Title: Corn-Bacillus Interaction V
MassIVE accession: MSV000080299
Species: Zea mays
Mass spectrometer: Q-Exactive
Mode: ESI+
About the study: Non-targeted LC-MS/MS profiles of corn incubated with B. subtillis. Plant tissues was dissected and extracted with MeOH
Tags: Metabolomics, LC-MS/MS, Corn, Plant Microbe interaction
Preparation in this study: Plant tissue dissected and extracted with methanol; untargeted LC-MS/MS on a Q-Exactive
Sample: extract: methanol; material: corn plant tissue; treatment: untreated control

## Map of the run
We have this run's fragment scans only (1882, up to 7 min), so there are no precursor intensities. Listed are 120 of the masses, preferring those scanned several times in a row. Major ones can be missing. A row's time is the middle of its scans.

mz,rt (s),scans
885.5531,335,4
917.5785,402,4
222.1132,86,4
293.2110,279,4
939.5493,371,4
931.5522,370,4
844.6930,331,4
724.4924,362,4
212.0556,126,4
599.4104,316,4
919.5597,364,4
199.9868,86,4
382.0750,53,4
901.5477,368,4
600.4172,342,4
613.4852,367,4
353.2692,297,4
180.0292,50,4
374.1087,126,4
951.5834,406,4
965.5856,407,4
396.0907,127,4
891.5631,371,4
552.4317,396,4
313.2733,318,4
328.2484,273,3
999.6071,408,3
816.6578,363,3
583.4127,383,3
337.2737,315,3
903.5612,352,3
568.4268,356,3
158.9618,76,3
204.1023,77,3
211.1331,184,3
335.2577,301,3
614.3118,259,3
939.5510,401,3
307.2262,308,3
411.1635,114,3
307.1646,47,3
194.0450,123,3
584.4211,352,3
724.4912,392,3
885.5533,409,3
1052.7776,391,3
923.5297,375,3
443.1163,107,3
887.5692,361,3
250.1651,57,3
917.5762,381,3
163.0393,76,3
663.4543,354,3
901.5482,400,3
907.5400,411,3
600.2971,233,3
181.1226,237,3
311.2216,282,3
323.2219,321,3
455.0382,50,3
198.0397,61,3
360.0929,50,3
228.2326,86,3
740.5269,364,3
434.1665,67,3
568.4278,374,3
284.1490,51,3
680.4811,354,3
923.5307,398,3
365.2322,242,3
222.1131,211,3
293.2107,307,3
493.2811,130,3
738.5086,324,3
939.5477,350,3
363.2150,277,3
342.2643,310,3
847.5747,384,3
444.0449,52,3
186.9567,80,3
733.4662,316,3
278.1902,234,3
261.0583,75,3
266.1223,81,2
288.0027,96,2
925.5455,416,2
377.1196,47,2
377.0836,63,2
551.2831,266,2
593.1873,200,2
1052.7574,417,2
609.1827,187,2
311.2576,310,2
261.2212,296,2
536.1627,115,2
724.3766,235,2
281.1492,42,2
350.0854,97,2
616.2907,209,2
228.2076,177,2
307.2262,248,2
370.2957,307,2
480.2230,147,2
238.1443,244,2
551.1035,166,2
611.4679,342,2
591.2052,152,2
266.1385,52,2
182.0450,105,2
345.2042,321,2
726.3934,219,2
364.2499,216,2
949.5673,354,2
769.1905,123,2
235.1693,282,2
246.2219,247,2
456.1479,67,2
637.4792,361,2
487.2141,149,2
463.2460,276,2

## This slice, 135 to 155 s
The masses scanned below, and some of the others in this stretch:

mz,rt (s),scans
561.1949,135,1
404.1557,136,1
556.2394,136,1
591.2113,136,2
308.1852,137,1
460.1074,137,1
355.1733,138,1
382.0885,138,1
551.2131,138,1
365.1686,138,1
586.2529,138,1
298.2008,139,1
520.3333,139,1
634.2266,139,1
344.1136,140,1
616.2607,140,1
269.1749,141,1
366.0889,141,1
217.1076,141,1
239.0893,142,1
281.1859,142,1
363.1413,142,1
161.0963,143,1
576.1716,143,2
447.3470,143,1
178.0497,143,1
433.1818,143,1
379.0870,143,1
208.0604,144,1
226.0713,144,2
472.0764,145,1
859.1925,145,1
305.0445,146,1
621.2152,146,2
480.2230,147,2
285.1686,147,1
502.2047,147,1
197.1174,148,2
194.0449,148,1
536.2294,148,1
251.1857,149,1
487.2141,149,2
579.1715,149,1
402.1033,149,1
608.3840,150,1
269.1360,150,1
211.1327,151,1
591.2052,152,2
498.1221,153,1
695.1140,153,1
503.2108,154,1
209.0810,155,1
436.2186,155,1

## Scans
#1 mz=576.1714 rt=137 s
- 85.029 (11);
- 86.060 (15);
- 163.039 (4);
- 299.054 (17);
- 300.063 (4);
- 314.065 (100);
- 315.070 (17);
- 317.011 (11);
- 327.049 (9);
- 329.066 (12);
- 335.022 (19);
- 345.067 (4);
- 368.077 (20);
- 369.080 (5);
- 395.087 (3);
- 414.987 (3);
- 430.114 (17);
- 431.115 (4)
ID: Ion formula probably C27H30NO13+. A better scan would help confirm this. (p = 0.68).
Annotated peaks: 85.029 C4H5O2+; 86.060 C4H8NO+; 163.039 C9H7O3+; 299.054 C16H11O6+; 314.065 C16H12NO6+; 327.049 C17H11O7+; 329.066 C17H13O7+; 345.067 C10H17O13+; 368.077 C19H14NO7+; 430.114 C21H20NO9+

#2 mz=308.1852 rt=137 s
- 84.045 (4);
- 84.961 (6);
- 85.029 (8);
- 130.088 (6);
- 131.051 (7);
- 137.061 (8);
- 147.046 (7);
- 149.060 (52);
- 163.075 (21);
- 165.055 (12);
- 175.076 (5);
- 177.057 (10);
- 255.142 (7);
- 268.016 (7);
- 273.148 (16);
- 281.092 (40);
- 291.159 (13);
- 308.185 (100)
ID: Composition C17H26NO4+; not identified further. A better scan would help confirm this. (p = 0.92).
Annotated peaks: 84.045 C4H6NO+; 85.029 C4H5O2+; 149.060 C9H9O2+; 163.075 C10H11O2+; 165.055 C9H9O3+; 175.076 C11H11O2+; 273.148 C17H21O3+ (H2O + NH3 lost); 291.159 C17H23O4+ (NH3 lost); 308.185 C17H26NO4+ precursor

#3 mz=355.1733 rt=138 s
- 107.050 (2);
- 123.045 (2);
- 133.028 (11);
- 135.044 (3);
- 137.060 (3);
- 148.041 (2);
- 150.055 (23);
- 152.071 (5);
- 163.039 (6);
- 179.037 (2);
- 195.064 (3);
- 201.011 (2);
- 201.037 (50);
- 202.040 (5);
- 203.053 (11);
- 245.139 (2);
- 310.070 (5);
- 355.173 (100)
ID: C16H28NaO7+; most likely C16H28O7 as [M+Na]+. No structure assigned. (p = 0.92).
Annotated peaks: 133.028 C8H5O2+; 135.044 C8H7O2+; 137.060 C8H9O2+; 163.039 C9H7O3+; 201.037 C6H10NaO6+; 203.053 C6H12NaO6+; 245.139 C12H21O5+; 355.173 C16H28NaO7+ precursor

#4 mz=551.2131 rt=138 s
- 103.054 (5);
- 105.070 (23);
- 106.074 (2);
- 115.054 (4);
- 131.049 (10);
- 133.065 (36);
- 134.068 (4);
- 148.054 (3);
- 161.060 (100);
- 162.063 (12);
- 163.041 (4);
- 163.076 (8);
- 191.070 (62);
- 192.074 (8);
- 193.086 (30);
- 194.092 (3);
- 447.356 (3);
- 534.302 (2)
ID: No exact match. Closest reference: a known compound, COc1ccc(C(OC2OC(CO)C(O)C(O)C2O)C(CO)Oc2ccc(C=CCO)cc2OC)cc1O ([M+H-H2O]+ 521.2017), shifted by +30.0106 (+CH2O). 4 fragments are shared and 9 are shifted. Ion formula C27H35O12+. The link is tentative.
Annotated peaks: 103.054 C8H7+; 105.070 C8H9+; 115.054 C9H7+; 131.049 C9H7O+; 133.065 C9H9O+; 161.060 C10H9O2+; 163.076 C10H11O2+; 191.070 C11H11O3+; 193.086 C11H13O3+

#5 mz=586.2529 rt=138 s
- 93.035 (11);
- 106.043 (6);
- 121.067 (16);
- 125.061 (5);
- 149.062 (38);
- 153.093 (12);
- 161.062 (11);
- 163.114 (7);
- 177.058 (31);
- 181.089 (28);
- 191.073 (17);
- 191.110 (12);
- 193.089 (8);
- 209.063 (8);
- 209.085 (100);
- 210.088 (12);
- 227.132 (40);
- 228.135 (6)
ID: Ion formula probably C27H40NO13+. A better scan would help confirm this. (p = 0.72).
Annotated peaks: 177.058 C13H7N+•; 181.089 C13H11N+•; 191.073 C14H9N+•; 209.085 C14H11NO+•

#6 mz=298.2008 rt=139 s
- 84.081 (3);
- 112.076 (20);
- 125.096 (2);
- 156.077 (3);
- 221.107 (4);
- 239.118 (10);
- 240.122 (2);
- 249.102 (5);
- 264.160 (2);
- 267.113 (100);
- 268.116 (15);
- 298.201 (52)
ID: Ion formula probably C16H28NO4+. A better scan would help confirm this. Some main peaks are unassigned, so the spectrum may be mixed.

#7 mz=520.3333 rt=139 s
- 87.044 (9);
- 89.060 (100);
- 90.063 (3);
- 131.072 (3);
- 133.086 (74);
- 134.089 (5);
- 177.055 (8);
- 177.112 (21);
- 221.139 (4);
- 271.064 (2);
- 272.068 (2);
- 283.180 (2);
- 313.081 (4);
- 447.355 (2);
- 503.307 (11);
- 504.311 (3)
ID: [M+NH4]+ of undecaethylene glycol (C22H46O12); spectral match. OCCOCCOCCOCCOCCOCCOCCOCCOCCOCCOCCO Stereochemistry is not determined. Class: Organooxygen compounds.
Annotated peaks: 87.044 C4H7O2+; 89.060 C4H9O2+ (piece *CCOCCO); 133.086 C6H13O3+ (piece *CCOCCOCCO); 177.112 C8H17O4+ (piece *CCOCCOCCOCCO); 221.139 C10H21O5+ (piece *CCOCCOCCOCCOCCO); 503.307 C22H47O12+ (NH3 lost)

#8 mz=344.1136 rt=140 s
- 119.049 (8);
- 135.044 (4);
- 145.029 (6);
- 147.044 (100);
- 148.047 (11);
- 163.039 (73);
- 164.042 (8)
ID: Composition C18H18NO6+; not identified further. (p = 1.00).
Annotated peaks: 119.049 C8H7O+; 145.029 C9H5O2+; 147.044 C9H7O2+; 163.039 C9H7O3+

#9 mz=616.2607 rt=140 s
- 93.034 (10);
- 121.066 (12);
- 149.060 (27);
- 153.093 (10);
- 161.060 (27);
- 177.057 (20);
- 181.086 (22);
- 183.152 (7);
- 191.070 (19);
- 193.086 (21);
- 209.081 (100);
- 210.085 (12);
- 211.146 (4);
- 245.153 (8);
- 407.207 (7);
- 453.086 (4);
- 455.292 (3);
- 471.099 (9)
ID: Tentatively COc1cc(C=CCO)cc(OC)c1OC(CO)C(O)c1cc(OC)c(OC2OC(CO)C(O)C(O)C2O)c(OC)c1 or a related isomer (C28H38O14, [M+NH4]+). (p = 0.52). Likely class: Lignan glycosides.
Annotated peaks: 93.034 C6H5O+; 149.060 C9H9O2+; 161.060 C10H9O2+; 177.057 C13H7N+•; 181.086 C10H13O3+; 191.070 C11H11O3+; 193.086 C11H13O3+; 209.081 C11H13O4+; 245.153 C16H21O2+; 407.207 C22H31O7+
Chance of each structure for C28H38O14 [M+NH4]+: COc1cc(C=CCO)cc(OC)c1OC(CO)C(O)c1cc(OC)c(OC2OC(CO)C(O)C(O)C2O)c(OC)c1, p=0.11; COc1cc(C(O)C(COC2OC(CO)C(O)C(O)C2O)Oc2c(OC)cc(C=CCO)cc2OC)cc(OC)c1O, p=0.09; COc1cc(C(O)C(CO)Oc2c(OC)cc(C=CCOC3OC(CO)C(O)C(O)C3O)cc2OC)cc(OC)c1O, p=0.04; COc1cc(C(O)C(COC2C(O)OC(CO)C(O)C2O)Oc2c(OC)cc(C=CCO)cc2OC)cc(OC)c1O, p=0.03; something else, p=0.73

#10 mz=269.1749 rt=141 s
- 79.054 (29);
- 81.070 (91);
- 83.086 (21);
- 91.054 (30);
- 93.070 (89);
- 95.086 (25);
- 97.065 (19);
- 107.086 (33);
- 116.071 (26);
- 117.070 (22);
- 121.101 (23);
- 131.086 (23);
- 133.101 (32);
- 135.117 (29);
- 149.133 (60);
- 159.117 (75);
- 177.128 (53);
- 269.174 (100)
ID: Composition C15H25O4+; not identified further. (p = 1.00).
Annotated peaks: 79.054 C6H7+; 81.070 C6H9+; 83.086 C6H11+; 91.054 C7H7+; 93.070 C7H9+; 95.086 C7H11+; 97.065 C6H9O+; 107.086 C8H11+; 117.070 C9H9+; 121.101 C9H13+; 131.086 C10H11+; 133.101 C10H13+; 135.117 C10H15+; 149.133 C11H17+; 159.117 C12H15+; 177.128 C12H17O+ (C3H8O3 lost); 269.174 C15H25O4+ precursor

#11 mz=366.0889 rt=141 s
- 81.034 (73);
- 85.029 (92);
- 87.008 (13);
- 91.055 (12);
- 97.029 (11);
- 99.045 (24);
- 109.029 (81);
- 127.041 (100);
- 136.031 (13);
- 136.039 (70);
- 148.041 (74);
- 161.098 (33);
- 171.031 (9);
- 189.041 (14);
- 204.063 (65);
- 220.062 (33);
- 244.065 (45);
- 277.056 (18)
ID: By mass alone: 109.029 C6H5O2+, 99.045 C5H7O2+, 97.029 C5H5O2+, 91.055 C7H7+, 87.008 C3H3O3+, 85.029 C4H5O2+. No confident formula. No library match.

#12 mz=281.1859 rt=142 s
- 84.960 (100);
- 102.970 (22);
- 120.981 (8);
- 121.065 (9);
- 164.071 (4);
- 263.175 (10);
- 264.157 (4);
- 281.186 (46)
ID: Composition C15H25N2O3+; not identified further. A better scan would help confirm this. Some main peaks are unassigned, so the spectrum may be mixed.

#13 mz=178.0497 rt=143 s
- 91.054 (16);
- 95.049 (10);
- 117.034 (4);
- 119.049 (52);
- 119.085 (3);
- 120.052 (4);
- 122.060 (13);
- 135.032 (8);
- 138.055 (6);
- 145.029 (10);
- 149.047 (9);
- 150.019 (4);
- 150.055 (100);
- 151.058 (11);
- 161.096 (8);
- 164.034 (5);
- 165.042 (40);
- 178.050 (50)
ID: Composition C9H8NO3+; not identified further. A better scan would help confirm this. (p = 0.91).
Annotated peaks: 91.054 C7H7+ (C2HNO3 lost); 95.049 C6H7O+ (C3HNO2 lost); 119.049 C8H7O+ (CHNO2 lost); 122.060 C7H8NO+ (C2O2 lost); 150.055 C8H8NO2+ (CO lost); 164.034 C8H6NO3+ (CH2 lost); 165.042 C8H7NO3+•; 178.050 C9H8NO3+ precursor

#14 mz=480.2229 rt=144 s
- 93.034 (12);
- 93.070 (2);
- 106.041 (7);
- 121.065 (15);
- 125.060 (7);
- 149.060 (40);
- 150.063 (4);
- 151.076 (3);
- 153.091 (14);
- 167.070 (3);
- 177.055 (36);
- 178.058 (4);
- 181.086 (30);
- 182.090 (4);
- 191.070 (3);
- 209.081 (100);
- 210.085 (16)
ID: C24H34NO9+; most likely C24H30O9 as [M+NH4]+. No structure assigned. (p = 0.96).
Annotated peaks: 93.034 C6H5O+; 121.065 C8H9O+; 125.060 C7H9O2+; 149.060 C9H9O2+; 153.091 C9H13O2+; 177.055 C10H9O3+; 181.086 C10H13O3+; 209.081 C11H13O4+

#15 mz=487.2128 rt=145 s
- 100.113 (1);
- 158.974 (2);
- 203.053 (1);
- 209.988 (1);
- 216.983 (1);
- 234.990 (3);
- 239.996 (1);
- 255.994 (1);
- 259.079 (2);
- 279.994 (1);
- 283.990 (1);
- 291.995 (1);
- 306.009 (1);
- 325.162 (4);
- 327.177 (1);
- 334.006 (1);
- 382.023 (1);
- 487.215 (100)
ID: C21H36NaO11+; most likely C21H36O11 as [M+Na]+. No structure assigned.

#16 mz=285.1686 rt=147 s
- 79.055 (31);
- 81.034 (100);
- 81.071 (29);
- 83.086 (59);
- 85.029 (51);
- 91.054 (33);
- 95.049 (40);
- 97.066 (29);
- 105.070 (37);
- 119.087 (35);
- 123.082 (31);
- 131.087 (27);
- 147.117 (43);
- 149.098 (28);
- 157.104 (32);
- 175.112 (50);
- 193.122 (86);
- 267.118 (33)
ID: By mass alone: 147.117 C11H15+, 105.070 C8H9+, 95.049 C6H7O+, 91.054 C7H7+, 85.029 C4H5O2+, 83.086 C6H11+, 81.034 C5H5O+. Tentative formulas, best first: C15H25O5+, score 0.08. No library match.

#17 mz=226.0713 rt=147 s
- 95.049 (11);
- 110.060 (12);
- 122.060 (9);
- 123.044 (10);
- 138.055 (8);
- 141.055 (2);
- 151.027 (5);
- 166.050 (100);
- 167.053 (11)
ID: Composition C10H12NO5+; not identified further. (p = 1.00).
Annotated peaks: 95.049 C6H7O+; 110.060 C6H8NO+; 122.060 C7H8NO+; 123.044 C7H7O2+; 138.055 C7H8NO2+ (C3H4O3 lost); 166.050 C8H8NO3+ (C2H4O2 lost)

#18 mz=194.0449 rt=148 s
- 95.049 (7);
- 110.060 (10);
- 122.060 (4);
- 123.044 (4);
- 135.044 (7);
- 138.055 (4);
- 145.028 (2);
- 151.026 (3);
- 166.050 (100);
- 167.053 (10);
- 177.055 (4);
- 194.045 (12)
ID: Composition C9H8NO4+; not identified further. (p = 1.00).
Annotated peaks: 95.049 C6H7O+ (C3HNO3 lost); 110.060 C6H8NO+ (C3O3 lost); 122.060 C7H8NO+ (C2O3 lost); 123.044 C7H7O2+ (C2HNO2 lost); 135.044 C8H7O2+ (CHNO2 lost); 166.050 C8H8NO3+ (CO lost); 194.045 C9H8NO4+ precursor

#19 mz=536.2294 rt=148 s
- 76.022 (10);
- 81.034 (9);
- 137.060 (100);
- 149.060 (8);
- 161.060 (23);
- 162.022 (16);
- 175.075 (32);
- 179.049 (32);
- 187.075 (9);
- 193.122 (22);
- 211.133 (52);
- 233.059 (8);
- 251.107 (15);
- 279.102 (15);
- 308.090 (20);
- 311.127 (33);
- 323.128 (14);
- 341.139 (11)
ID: Ion formula probably C22H38N3O10S+. A better scan would help confirm this. (p = 0.63).
Annotated peaks: 76.022 C2H6NS+; 81.034 C5H5O+; 137.060 C8H9O2+; 149.060 C9H9O2+; 161.060 C10H9O2+; 162.022 C5H8NO3S+; 175.075 C11H11O2+; 187.075 C12H11O2+; 193.122 C12H17O2+; 211.133 C12H19O3+; 308.090 C10H18N3O6S+

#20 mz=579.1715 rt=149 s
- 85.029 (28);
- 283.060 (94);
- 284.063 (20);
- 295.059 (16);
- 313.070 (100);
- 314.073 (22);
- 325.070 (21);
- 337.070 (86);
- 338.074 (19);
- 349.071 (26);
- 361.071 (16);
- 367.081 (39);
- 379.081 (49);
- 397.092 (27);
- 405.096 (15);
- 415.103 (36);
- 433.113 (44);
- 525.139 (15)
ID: C27H31O14+; most likely C27H30O14 as [M+H]+. No structure assigned. (p = 0.99).
Annotated peaks: 85.029 C4H5O2+; 283.060 C16H11O5+; 295.059 C17H11O5+; 313.070 C17H13O6+; 325.070 C18H13O6+; 337.070 C19H13O6+; 367.081 C20H15O7+; 397.092 C21H17O8+; 415.103 C21H19O9+; 433.113 C21H21O10+; 525.139 C27H25O11+ (3 H2O lost)

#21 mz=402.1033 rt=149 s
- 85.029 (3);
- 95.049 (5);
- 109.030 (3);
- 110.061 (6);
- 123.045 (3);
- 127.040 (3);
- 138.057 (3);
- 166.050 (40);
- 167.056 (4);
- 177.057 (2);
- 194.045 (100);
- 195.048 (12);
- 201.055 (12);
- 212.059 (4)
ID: C16H20NO11+; most likely C16H19NO11 as [M+H]+. No structure assigned. (p = 0.99).
Annotated peaks: 95.049 C6H7O+; 166.050 C8H8NO3+; 194.045 C9H8NO4+; 201.055 C12H9O3+

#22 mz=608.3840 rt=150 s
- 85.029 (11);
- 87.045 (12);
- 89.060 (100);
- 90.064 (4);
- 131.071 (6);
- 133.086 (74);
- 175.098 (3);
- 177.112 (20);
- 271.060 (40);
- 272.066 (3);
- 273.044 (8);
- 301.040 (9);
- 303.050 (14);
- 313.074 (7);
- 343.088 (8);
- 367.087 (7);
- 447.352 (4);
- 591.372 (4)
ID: Best structure, with high confidence: HO-PEG13-OH, OCCOCCOCCOCCOCCOCCOCCOCCOCCOCCOCCOCCOCCO (C26H54O14, [M+NH4]+). (p = 0.92). Likely class: Organooxygen compounds.
Annotated peaks: 85.029 C4H5O2+; 87.045 C4H7O2+; 89.060 C4H9O2+ (piece *CCOCCO); 131.071 C6H11O3+; 133.086 C6H13O3+ (piece *CCOCCOCCO); 177.112 C8H17O4+ (piece *CCOCCOCCOCCO); 301.040 C8H13O12+
Chance of each structure for C26H54O14 [M+NH4]+: HO-PEG13-OH, OCCOCCOCCOCCOCCOCCOCCOCCOCCOCCOCCOCCOCCO, p=0.92; something else, p=0.08

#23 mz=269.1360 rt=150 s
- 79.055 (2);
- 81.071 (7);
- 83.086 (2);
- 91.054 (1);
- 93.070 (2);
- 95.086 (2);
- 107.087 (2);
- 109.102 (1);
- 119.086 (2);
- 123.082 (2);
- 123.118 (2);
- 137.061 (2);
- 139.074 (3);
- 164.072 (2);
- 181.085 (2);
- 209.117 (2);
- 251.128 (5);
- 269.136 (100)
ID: Composition C12H22NaO5+; not identified further. Another ion of the same compound would help confirm this. (p = 0.90).
Annotated peaks: 79.055 C6H7+; 81.071 C6H9+; 83.086 C6H11+; 91.054 C7H7+; 93.070 C7H9+; 95.086 C7H11+; 109.102 C8H13+; 119.086 C9H11+; 181.085 C10H13O3+; 209.117 C12H17O3+; 269.136 C12H22NaO5+ precursor

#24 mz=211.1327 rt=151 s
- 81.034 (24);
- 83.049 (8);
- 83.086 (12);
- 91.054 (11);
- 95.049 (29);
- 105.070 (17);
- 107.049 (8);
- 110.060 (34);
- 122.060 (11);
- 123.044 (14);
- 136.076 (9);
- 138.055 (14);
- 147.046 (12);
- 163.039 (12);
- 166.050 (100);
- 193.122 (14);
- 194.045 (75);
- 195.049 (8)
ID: Composition C12H19O3+; not identified further. Some main peaks are unassigned, so the spectrum may be mixed.

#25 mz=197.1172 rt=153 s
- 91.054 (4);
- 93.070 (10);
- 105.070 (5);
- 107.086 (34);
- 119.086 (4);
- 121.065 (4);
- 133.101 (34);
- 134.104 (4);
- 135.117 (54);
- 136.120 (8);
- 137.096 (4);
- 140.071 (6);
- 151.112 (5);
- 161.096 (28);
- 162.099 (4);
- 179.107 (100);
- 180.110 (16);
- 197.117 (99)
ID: C11H16O3, seen as [M+H]+. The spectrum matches Loliolide, CC1(C)CC(O)CC2(C)OC(=O)C=C12 (MSI level 2). Compound class: Organoheterocyclic compounds > Benzofurans.
Annotated peaks: 91.054 C7H7+; 93.070 C7H9+; 105.070 C8H9+ (C3H8O3 lost); 107.086 C8H11+ (C3H6O3 lost); 119.086 C9H11+ (C2H6O3 lost); 121.065 C8H9O+ (C3H8O2 lost); 133.101 C10H13+ (CH2O2 + H2O lost); 135.117 C10H15+ (CH2O3 lost); 137.096 C9H13O+ (C2H4O2 lost); 151.112 C10H15O+ (CH2O2 lost); 161.096 C11H13O+ (2 H2O lost); 179.107 C11H15O2+ (H2O lost); 197.117 C11H17O3+ precursor

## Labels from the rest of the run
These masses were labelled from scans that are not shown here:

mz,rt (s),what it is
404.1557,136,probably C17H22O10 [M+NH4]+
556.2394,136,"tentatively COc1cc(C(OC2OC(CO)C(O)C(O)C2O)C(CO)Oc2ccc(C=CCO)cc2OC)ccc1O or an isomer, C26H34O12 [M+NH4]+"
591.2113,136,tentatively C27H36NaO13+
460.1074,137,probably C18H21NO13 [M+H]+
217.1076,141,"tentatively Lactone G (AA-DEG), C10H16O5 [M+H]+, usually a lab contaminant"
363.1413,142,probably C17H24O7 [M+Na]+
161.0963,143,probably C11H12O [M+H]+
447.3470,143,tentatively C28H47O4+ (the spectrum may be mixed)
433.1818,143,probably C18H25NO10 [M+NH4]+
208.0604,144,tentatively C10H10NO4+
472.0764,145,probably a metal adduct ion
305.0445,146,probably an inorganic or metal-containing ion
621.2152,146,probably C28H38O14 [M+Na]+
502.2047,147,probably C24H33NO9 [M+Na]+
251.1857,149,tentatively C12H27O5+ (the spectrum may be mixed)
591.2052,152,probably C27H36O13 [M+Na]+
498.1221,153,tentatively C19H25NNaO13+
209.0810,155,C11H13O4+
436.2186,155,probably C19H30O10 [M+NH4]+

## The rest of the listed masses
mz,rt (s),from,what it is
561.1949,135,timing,probably [M+Na]+ of the molecule that gives 556.2394 (C26H34O12)
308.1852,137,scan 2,probably C17H26NO4+
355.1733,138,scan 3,probably C16H28O7 [M+Na]+
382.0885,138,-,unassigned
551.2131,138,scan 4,C27H35O12+
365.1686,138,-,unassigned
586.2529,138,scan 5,tentatively C27H40NO13+
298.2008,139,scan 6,tentatively C16H28NO4+ (the spectrum may be mixed)
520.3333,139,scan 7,"putatively undecaethylene glycol, C22H46O12 [M+NH4]+, usually a lab contaminant"
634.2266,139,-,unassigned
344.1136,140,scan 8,C18H18NO6+
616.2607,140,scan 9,"tentatively COc1cc(C=CCO)cc(OC)c1OC(CO)C(O)c1cc(OC)c(OC2OC(CO)C(O)C(O)C2O)c(OC)c1 or an isomer, C28H38O14 [M+NH4]+"
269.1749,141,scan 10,C15H25O4+
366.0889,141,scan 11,unassigned
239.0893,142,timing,"probably [M+Na]+ of the molecule that gives 217.1076 (tentatively Lactone G (AA-DEG)), usually a lab contaminant"
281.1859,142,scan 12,probably C15H25N2O3+ (the spectrum may be mixed)
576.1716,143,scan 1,tentatively C27H30NO13+
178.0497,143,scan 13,probably C9H8NO3+
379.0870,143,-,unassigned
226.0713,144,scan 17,C10H12NO5+
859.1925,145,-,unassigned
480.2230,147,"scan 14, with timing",probably [M+H]+ of the molecule that gives 502.2047 (C24H33NO9)
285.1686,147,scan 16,unassigned
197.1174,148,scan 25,"putatively Loliolide, C11H16O3 [M+H]+"
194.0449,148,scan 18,C9H8NO4+
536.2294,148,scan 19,tentatively C22H38N3O10S+
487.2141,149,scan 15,probably C21H36O11 [M+Na]+
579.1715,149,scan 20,probably C27H30O14 [M+H]+
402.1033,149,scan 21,probably C16H19NO11 [M+H]+
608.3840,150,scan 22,"HO-PEG13-OH, C26H54O14 [M+NH4]+, usually a lab contaminant"
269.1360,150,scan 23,probably C12H22NaO5+
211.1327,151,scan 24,probably C12H19O3+ (the spectrum may be mixed)
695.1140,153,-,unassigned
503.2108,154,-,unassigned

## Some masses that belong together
- At 136 s, 2 masses probably come from one molecule, tentatively COc1cc(C(OC2OC(CO)C(O)C(O)C2O)C(CO)Oc2ccc(C=CCO)cc2OC)ccc1O or an isomer (C26H34O12): 556.2394 [M+NH4]+ and 561.1949 [M+Na]+.
- At 141 s, 2 masses probably come from one molecule, tentatively Lactone G (AA-DEG) (C10H16O5), usually a lab contaminant: 217.1076 [M+H]+ and 239.0893 [M+Na]+.
- At 147 s, 2 masses probably come from one molecule, C24H33NO9: 502.2047 [M+Na]+ and 480.2230 [M+H]+.